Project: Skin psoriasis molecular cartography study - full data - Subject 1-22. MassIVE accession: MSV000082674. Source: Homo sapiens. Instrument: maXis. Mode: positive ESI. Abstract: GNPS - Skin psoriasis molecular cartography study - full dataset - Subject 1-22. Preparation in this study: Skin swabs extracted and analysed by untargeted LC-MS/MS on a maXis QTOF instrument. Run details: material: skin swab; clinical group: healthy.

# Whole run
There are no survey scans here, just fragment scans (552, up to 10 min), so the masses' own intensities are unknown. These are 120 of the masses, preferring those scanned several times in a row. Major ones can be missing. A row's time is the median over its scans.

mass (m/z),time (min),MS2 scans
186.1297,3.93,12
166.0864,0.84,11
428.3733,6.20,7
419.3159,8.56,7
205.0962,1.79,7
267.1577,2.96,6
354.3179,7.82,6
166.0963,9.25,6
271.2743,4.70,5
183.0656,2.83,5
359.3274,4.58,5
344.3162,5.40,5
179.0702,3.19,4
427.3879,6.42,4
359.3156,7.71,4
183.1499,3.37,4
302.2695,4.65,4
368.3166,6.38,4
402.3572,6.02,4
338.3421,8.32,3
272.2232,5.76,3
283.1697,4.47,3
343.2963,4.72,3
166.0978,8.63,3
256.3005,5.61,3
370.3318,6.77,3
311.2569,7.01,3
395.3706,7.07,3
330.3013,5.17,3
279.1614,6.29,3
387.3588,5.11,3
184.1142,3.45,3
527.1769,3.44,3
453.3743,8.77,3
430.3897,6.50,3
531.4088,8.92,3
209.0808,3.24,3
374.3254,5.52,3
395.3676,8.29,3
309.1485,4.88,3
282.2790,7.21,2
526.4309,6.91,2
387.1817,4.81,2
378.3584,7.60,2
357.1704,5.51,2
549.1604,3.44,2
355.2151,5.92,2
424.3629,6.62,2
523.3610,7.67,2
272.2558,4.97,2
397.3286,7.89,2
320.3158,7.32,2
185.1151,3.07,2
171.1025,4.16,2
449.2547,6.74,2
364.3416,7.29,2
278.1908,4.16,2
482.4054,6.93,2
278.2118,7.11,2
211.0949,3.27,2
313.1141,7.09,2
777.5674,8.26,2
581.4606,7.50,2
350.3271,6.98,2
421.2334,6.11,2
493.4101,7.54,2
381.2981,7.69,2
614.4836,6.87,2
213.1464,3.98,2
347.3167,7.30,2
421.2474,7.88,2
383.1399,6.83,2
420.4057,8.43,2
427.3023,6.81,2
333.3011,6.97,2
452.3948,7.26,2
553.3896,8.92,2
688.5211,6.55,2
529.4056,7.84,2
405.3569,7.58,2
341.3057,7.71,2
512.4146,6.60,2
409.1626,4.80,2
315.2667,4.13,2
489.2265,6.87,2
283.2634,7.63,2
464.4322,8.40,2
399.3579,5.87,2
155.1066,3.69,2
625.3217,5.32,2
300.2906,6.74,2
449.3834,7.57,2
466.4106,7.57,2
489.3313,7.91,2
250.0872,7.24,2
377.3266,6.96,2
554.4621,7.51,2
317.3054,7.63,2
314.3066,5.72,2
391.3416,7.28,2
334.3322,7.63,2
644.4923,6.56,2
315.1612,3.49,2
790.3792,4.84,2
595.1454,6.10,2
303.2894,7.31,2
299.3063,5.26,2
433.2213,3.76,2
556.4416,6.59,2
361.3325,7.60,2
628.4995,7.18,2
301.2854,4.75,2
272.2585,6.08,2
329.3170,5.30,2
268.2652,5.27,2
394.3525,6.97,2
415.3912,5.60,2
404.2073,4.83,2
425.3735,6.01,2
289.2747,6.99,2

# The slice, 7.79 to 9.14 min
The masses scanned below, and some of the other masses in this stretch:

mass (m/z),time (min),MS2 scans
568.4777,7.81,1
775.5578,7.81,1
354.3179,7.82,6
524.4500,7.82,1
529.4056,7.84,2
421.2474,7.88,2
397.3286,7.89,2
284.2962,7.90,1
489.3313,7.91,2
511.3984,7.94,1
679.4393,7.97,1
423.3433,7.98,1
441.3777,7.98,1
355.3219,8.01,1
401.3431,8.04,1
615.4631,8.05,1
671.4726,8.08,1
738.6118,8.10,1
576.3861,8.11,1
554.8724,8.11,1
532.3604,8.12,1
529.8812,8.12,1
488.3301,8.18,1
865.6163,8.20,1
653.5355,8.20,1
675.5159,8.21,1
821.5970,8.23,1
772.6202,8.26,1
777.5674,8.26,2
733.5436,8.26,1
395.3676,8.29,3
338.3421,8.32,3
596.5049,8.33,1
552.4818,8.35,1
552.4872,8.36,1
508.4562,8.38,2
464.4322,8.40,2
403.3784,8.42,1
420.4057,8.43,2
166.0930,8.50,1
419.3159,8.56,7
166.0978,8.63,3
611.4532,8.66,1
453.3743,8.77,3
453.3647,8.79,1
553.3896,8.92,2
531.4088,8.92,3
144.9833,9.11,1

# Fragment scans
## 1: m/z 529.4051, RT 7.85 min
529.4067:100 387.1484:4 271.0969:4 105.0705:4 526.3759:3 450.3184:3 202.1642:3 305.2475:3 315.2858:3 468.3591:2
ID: Best ion formula, uncertain: C28H58NaO7+. This ion alone may not settle the call.

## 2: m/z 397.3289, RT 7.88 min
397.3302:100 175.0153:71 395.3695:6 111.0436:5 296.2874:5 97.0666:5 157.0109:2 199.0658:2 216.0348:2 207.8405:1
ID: The ion is C22H46NaO4+. This ion alone may not settle the call.

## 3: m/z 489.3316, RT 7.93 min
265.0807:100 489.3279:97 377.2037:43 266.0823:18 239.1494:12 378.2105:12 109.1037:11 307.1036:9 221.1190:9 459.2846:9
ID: Likely formula C24H51O6P ([M+Na]+, ion C24H51NaO6P+). This scan alone may not settle the call.
Assigned peaks: m/z 489.3279 C24H51NaO6P+ precursor; m/z 459.2846 C22H45NaO6P+ (loss of C2H6); m/z 377.2037 C16H35NaO6P+ (loss of C8H16); m/z 265.0807 C8H19NaO6P+
Chance of each structure for C24H51O6P [M+Na]+: bis(2-ethylhexyl) (2-ethyl-6-hydroperoxyhexyl) phosphate, CCCCC(CC)COP(=O)(OCC(CC)CCCC)OCC(CC)CCCCOO (0.31); none of these (0.69)

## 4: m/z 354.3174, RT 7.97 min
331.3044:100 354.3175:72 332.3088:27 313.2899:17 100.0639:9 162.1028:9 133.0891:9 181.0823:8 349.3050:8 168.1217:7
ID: Not annotated.

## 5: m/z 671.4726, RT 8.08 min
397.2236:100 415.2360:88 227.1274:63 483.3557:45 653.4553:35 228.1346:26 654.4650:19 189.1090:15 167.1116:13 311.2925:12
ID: Best ion formula, uncertain: C37H67O10+.
Assigned peaks: m/z 654.4650 C37H66O9+•; m/z 483.3557 C24H51O9+ (loss of C13H16O); m/z 397.2236 C21H33O7+; m/z 311.2925 C20H39O2+; m/z 227.1274 C12H19O4+

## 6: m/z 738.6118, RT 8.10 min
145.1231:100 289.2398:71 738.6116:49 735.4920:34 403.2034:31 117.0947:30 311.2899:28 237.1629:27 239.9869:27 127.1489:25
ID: Low-mass fragments fit 145.1231 C8H17O2+, 127.1489 C9H19+.

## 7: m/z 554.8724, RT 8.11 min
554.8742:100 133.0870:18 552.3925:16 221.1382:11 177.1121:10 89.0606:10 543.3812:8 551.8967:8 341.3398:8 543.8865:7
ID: Low-mass fragments fit 89.0606 C4H9O2+. Commonly read as 89.0606 (polyethylene glycol unit), though other structures fit.

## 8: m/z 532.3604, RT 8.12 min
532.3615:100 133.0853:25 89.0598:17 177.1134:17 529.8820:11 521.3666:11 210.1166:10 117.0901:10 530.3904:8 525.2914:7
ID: Low-mass fragments fit 89.0598 C4H9O2+. Commonly read as 89.0598 (polyethylene glycol unit), though other structures fit.

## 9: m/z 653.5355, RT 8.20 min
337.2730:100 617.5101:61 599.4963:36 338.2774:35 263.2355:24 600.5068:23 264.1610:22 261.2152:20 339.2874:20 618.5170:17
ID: Best ion formula, uncertain: C39H73O7+.

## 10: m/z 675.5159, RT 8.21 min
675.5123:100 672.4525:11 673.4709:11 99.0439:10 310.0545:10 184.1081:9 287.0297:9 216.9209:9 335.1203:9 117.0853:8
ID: The ion is C39H72NaO7+. This ion alone may not settle the call.

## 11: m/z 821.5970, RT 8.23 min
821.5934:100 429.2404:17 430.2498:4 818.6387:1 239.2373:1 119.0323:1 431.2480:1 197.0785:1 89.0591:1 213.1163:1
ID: Low-mass fragments fit 89.0591 C4H9O2+.

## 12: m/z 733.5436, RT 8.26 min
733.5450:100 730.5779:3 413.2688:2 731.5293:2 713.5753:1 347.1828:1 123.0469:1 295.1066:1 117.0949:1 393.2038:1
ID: Best ion formula, uncertain: C38H78NaO11+. This ion alone may not settle the call.

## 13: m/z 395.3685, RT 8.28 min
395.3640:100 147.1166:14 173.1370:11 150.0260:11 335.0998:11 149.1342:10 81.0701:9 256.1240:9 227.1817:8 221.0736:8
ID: Best ion formula, uncertain: C29H47+. This scan alone may not settle the call.

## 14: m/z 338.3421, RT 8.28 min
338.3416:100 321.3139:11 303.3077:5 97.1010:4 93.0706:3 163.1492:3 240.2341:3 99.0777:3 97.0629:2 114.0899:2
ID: Tentatively the lipid FA 22:1 amide (C22H43NO, [M+H]+).

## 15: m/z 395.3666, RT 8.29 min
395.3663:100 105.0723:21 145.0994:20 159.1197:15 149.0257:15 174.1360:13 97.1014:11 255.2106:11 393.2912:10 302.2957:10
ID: The ion is C29H47+. This scan alone may not settle the call.

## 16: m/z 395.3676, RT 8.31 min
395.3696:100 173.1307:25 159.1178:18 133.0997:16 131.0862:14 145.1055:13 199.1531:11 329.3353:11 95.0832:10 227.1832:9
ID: Best ion formula, uncertain: C29H47+. This scan alone may not settle the call.

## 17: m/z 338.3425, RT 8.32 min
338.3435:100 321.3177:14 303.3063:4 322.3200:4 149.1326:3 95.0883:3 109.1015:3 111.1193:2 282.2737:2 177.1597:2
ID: The ion is C22H44NO+. This scan alone may not settle the call.

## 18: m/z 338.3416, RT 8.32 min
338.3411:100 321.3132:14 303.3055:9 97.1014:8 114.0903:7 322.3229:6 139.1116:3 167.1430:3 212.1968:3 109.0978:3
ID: Tentatively the lipid FA 22:1 amide (C22H43NO, [M+H]+).
Assigned peaks: m/z 338.3411 C22H44NO+ precursor; m/z 321.3132 C22H41O+ (loss of NH3); m/z 303.3055 C22H39+ (loss of H2O + NH3); m/z 167.1430 C11H19O+ (loss of C11H25N); m/z 139.1116 C9H15O+ (loss of C13H29N); m/z 114.0903 C6H12NO+; m/z 97.1014 C7H13+

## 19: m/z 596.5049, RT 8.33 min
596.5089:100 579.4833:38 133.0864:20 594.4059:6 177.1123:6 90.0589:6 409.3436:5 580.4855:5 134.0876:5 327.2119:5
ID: Best ion formula, uncertain: C32H70NO8+. This scan alone may not settle the call.

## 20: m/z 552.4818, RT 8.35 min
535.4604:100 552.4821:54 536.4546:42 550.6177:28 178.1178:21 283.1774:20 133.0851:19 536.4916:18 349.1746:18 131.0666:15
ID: Best ion formula, uncertain: C30H66NO7+. This scan alone may not settle the call.

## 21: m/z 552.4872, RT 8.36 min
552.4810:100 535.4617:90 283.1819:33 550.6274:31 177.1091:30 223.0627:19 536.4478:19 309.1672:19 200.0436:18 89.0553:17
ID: Best ion formula, uncertain: C30H66NO7+. This scan alone may not settle the call.

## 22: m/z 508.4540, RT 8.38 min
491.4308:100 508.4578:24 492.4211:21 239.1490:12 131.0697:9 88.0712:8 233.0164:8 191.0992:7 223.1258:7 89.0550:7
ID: Likely formula C28H58O6 ([M+NH4]+, ion C28H62NO6+). This scan alone may not settle the call.
Assigned peaks: m/z 508.4578 C28H62NO6+ precursor; m/z 491.4308 C28H59O6+ (loss of NH3); m/z 239.1490 C10H23O6+; m/z 131.0697 C6H11O3+
Chance of each structure for C28H58O6 [M+NH4]+: 2-[2-[2-[2-(2-octadecoxyethoxy)ethoxy]ethoxy]ethoxy]ethanol, CCCCCCCCCCCCCCCCCCOCCOCCOCCOCCOCCO (0.36); none of these (0.64)

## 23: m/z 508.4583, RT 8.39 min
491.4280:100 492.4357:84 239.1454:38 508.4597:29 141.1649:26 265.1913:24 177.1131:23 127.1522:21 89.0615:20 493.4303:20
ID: The ion is C28H62NO6+. This scan alone may not settle the call.

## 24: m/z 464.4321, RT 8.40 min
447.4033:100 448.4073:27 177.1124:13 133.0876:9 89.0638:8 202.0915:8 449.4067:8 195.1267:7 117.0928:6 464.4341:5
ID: Likely formula C26H54O5 ([M+NH4]+, ion C26H58NO5+). This scan alone may not settle the call.
Assigned peaks: m/z 464.4341 C26H58NO5+ precursor; m/z 447.4033 C26H55O5+ (loss of NH3)
Chance of each structure for C26H54O5 [M+NH4]+: 2-[2-[2-(2-octadecoxyethoxy)ethoxy]ethoxy]ethanol, CCCCCCCCCCCCCCCCCCOCCOCCOCCOCCO (0.31); none of these (0.69)

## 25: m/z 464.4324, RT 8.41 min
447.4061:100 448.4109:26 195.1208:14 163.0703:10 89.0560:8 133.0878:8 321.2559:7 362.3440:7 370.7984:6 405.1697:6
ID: Likely formula C26H54O5 ([M+NH4]+, ion C26H58NO5+). This scan alone may not settle the call.
Assigned peaks: m/z 447.4061 C26H55O5+ (loss of NH3); m/z 362.3440 C24H44NO+
Chance of each structure for C26H54O5 [M+NH4]+: 2-[2-[2-(2-octadecoxyethoxy)ethoxy]ethoxy]ethanol, CCCCCCCCCCCCCCCCCCOCCOCCOCCOCCO (0.31); none of these (0.69)

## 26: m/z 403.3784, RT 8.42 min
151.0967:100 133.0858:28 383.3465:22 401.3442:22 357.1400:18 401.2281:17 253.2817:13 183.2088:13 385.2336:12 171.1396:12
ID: Likely formula C24H50O4 ([M+H]+, ion C24H51O4+).

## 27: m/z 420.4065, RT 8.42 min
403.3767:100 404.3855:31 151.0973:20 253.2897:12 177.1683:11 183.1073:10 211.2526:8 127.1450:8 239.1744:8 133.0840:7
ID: Elutes with scan 26, and the two masses fit one molecule, C24H50O4, as [M+H]+ there and [M+NH4]+ here. So this ion is probably C24H54NO4+.
Assigned peaks: m/z 403.3767 C24H51O4+ (loss of NH3); m/z 151.0973 C6H15O4+
Chance of each structure for C24H50O4 [M+NH4]+: 2-[2-(2-octadecoxyethoxy)ethoxy]ethanol, CCCCCCCCCCCCCCCCCCOCCOCCOCCO (0.27); none of these (0.73)

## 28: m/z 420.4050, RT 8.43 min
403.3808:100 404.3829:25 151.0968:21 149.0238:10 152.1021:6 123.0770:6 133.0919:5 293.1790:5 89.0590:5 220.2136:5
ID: Elutes with scan 26, and together they fit one molecule, C24H50O4, as [M+H]+ there and [M+NH4]+ here. That would make the ion C24H54NO4+.
Assigned peaks: m/z 403.3808 C24H51O4+ (loss of NH3); m/z 151.0968 C6H15O4+
Chance of each structure for C24H50O4 [M+NH4]+: 2-[2-(2-octadecoxyethoxy)ethoxy]ethanol, CCCCCCCCCCCCCCCCCCOCCOCCOCCO (0.27); none of these (0.73)

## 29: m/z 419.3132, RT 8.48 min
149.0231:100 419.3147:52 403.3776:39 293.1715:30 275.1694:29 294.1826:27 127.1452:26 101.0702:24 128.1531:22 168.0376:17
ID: The ion is C26H43O4+. This scan alone may not settle the call.

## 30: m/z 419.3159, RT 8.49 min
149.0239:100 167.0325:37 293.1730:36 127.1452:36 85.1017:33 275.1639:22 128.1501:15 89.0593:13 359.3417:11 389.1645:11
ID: [M+H]+ of C26H42O4; probably Diisononyl phthalate, CC(C)CCCCCCOC(=O)c1ccccc1C(=O)OCCCCCCC(C)C or a near isomer. This scan alone may not settle the call.
Assigned peaks: m/z 293.1730 C17H25O4+ (loss of C9H18); m/z 275.1639 C17H23O3+ (loss of C9H20O); m/z 167.0325 C8H7O4+; m/z 149.0239 C8H5O3+; m/z 85.1017 C6H13+
Chance of each structure for C26H42O4 [M+H]+: Diisononyl phthalate, CC(C)CCCCCCOC(=O)c1ccccc1C(=O)OCCCCCCC(C)C (0.35); Bis(3,5,5-trimethylhexyl) phthalate, CC(CCOC(=O)c1ccccc1C(=O)OCCC(C)CC(C)(C)C)CC(C)(C)C (0.12); bis(3,3-dimethylheptan-2-yl) benzene-1,2-dicarboxylate, CCCCC(C)(C)C(C)OC(=O)c1ccccc1C(=O)OC(C)C(C)(C)CCCC (0.06); bis(4,5,5-trimethylhexyl) benzene-1,2-dicarboxylate, CC(CCCOC(=O)c1ccccc1C(=O)OCCCC(C)C(C)(C)C)C(C)(C)C (0.04); bis(4,6-dimethylheptyl) benzene-1,2-dicarboxylate, CC(C)CC(C)CCCOC(=O)c1ccccc1C(=O)OCCCC(C)CC(C)C (0.03); none of these (0.40)

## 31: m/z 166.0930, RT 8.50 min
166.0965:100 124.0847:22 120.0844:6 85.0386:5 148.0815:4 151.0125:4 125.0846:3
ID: Neutral losses: H2O to 148.0815. Low-mass fragments fit 85.0386 C3H5N2O+.

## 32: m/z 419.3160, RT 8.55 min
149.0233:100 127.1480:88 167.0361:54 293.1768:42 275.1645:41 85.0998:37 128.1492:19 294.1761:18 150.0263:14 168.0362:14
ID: Likely formula C26H42O4 ([M+H]+, ion C26H43O4+). This scan alone may not settle the call.
Assigned peaks: m/z 275.1645 C17H23O3+ (loss of C9H20O); m/z 149.0233 C8H5O3+; m/z 127.1480 C9H19+; m/z 85.0998 C6H13+

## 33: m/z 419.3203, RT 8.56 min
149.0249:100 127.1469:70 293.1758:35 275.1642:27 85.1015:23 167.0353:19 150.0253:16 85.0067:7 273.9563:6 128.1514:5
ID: Low-mass fragments fit 127.1469 C9H19+, 85.1015 C6H13+.

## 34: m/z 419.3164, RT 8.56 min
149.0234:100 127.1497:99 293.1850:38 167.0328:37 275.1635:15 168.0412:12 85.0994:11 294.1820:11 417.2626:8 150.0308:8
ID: Likely formula C26H42O4 ([M+H]+, ion C26H43O4+). This scan alone may not settle the call.
Assigned peaks: m/z 294.1820 C17H26O4+•; m/z 275.1635 C17H23O3+ (loss of C9H20O); m/z 168.0412 C8H8O4+•; m/z 167.0328 C8H7O4+; m/z 149.0234 C8H5O3+
Chance of each structure for C26H42O4 [M+H]+: bis(4,6-dimethylheptan-2-yl) benzene-1,2-dicarboxylate, CC(C)CC(C)CC(C)OC(=O)c1ccccc1C(=O)OC(C)CC(C)CC(C)C (0.29); Diisononyl phthalate, CC(C)CCCCCCOC(=O)c1ccccc1C(=O)OCCCCCCC(C)C (0.14); Di(2,6-dimethyl-4-heptyl) phthalate, CC(C)CC(CC(C)C)OC(=O)c1ccccc1C(=O)OC(CC(C)C)CC(C)C (0.06); Bis(3,5,5-trimethylhexyl) phthalate, CC(CCOC(=O)c1ccccc1C(=O)OCCC(C)CC(C)(C)C)CC(C)(C)C (0.03); none of these (0.48)

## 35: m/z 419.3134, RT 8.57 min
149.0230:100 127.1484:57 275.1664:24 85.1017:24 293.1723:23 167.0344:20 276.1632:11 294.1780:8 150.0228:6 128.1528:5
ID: Tentatively Diisononyl phthalate, CC(C)CCCCCCOC(=O)c1ccccc1C(=O)OCCCCCCC(C)C or a related isomer (C26H42O4, [M+H]+).
Assigned peaks: m/z 293.1723 C17H25O4+ (loss of C9H18); m/z 167.0344 C8H7O4+; m/z 149.0230 C8H5O3+; m/z 127.1484 C9H19+; m/z 85.1017 C6H13+
Chance of each structure for C26H42O4 [M+H]+: Diisononyl phthalate, CC(C)CCCCCCOC(=O)c1ccccc1C(=O)OCCCCCCC(C)C (0.43); Bis(3,5,5-trimethylhexyl) phthalate, CC(CCOC(=O)c1ccccc1C(=O)OCCC(C)CC(C)(C)C)CC(C)(C)C (0.06); Di(2,6-dimethyl-4-heptyl) phthalate, CC(C)CC(CC(C)C)OC(=O)c1ccccc1C(=O)OC(CC(C)C)CC(C)C (0.03); bis(4,6-dimethylheptyl) benzene-1,2-dicarboxylate, CC(C)CC(C)CCCOC(=O)c1ccccc1C(=O)OCCCC(C)CC(C)C (0.03); none of these (0.45)

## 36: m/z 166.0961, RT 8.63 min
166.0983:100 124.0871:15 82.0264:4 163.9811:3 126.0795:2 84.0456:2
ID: Best ion formula, uncertain: C8H12N3O+. This scan alone may not settle the call.
Assigned peaks: m/z 166.0983 C8H12N3O+ precursor; m/z 124.0871 C6H10N3+ (loss of C2H2O)

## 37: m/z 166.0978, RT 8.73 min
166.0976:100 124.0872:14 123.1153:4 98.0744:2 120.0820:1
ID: Best ion formula, uncertain: C8H12N3O+. This scan alone may not settle the call.
Assigned peaks: m/z 166.0976 C8H12N3O+ precursor; m/z 124.0872 C6H10N3+ (loss of C2H2O)

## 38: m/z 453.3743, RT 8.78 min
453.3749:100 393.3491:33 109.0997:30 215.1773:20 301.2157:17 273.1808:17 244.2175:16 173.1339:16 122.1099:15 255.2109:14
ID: Best ion formula, uncertain: C31H49O2+.

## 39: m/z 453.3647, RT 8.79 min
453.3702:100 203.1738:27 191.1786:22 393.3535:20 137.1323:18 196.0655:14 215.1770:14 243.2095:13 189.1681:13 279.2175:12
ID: Low-mass fragments fit 137.1323 C10H17+.

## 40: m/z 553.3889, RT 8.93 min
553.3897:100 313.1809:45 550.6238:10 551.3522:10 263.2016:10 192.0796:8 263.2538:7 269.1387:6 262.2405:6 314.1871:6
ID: Tentatively vitamin e succinate, Cc1c(C)c2c(c(C)c1OC(=O)CCC(=O)O)CCC(C)(CCCC(C)CCCC(C)CCCC(C)C)O2 or a related isomer (C33H54O5, [M+Na]+). This scan alone may not settle the call.
Assigned peaks: m/z 553.3897 C33H54NaO5+ precursor; m/z 313.1809 C20H25O3+; m/z 269.1387 C14H21O5+; m/z 263.2016 C17H27O2+

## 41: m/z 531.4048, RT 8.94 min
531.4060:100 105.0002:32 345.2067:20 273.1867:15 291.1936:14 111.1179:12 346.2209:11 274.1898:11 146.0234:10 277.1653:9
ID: Comes out with scan 40, and together they fit one molecule, C33H54O5, as [M+Na]+ there and [M+H]+ here. Without that clue: Tentatively CCCCCCCCCCCCOC(=O)CCSCCC(=O)OCCCCCCC(O)CCCCC or a related isomer (C30H58O5S, [M+H]+).

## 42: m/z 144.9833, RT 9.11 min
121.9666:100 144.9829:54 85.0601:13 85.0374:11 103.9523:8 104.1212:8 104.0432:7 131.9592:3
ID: Best ion formula, uncertain: C5H2N2NaS+. This scan alone may not settle the call. Some main peaks are unassigned, so the spectrum may be mixed.

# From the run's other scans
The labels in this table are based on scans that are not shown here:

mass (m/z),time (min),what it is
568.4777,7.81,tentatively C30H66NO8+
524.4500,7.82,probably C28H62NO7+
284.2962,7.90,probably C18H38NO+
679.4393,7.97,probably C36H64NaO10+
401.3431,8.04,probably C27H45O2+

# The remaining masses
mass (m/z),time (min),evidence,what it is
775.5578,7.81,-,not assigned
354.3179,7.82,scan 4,not assigned
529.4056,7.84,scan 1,tentatively C28H58NaO7+
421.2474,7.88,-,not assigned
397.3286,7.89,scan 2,probably C22H46NaO4+
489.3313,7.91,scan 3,probably C24H51O6P [M+Na]+
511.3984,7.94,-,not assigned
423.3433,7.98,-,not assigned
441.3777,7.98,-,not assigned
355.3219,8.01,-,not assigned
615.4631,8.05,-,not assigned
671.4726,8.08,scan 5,tentatively C37H67O10+
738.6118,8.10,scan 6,not assigned
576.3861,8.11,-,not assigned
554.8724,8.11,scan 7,not assigned
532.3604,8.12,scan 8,not assigned
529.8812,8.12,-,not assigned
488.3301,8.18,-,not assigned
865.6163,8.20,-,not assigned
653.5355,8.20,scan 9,tentatively C39H73O7+
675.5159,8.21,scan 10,probably C39H72NaO7+
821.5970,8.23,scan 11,not assigned
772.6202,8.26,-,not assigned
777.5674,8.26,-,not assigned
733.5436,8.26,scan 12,tentatively C38H78NaO11+
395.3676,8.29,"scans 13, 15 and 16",tentatively C29H47+
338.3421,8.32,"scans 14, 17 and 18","tentatively FA 22:1 amide, C22H43NO [M+H]+, usually a lab contaminant"
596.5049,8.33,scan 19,"tentatively C32H70NO8+, in a PEG-type series, so probably a contaminant"
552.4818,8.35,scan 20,"tentatively C30H66NO7+, in a PEG-type series, so probably a contaminant"
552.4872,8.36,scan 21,tentatively C30H66NO7+
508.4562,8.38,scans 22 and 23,"probably C28H58O6 [M+NH4]+, in a PEG-type series, so probably a contaminant"
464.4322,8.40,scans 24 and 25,"probably C26H54O5 [M+NH4]+, in a PEG-type series, so probably a contaminant"
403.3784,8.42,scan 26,probably C24H50O4 [M+H]+
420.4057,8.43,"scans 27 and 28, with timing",probably [M+NH4]+ of the molecule that gives 403.3784 (C24H50O4)
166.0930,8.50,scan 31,not assigned
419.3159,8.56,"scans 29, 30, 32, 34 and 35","likely Diisononyl phthalate or an isomer, C26H42O4 [M+H]+, usually a lab contaminant"
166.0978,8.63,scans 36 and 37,tentatively C8H12N3O+
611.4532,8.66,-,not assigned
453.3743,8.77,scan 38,tentatively C31H49O2+
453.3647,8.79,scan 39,not assigned
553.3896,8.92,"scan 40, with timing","tentatively vitamin e succinate or an isomer, C33H54O5 [M+Na]+, though it may just be [M+Na]+ of the molecule that gives 531.4088 (tentatively CCCCCCCCCCCCOC(=O)CCSCCC(=O)OCCCCCCC(O)CCCCC or an isomer), usually a lab contaminant"
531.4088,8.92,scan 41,"tentatively CCCCCCCCCCCCOC(=O)CCSCCC(=O)OCCCCCCC(O)CCCCC or an isomer, C30H58O5S [M+H]+, usually a lab contaminant"
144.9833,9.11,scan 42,tentatively C5H2N2NaS+ (the spectrum may be mixed)

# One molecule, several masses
- At 8.42 min, 2 masses probably come from one molecule, C24H50O4: 403.3784 [M+H]+ and 420.4057 [M+NH4]+.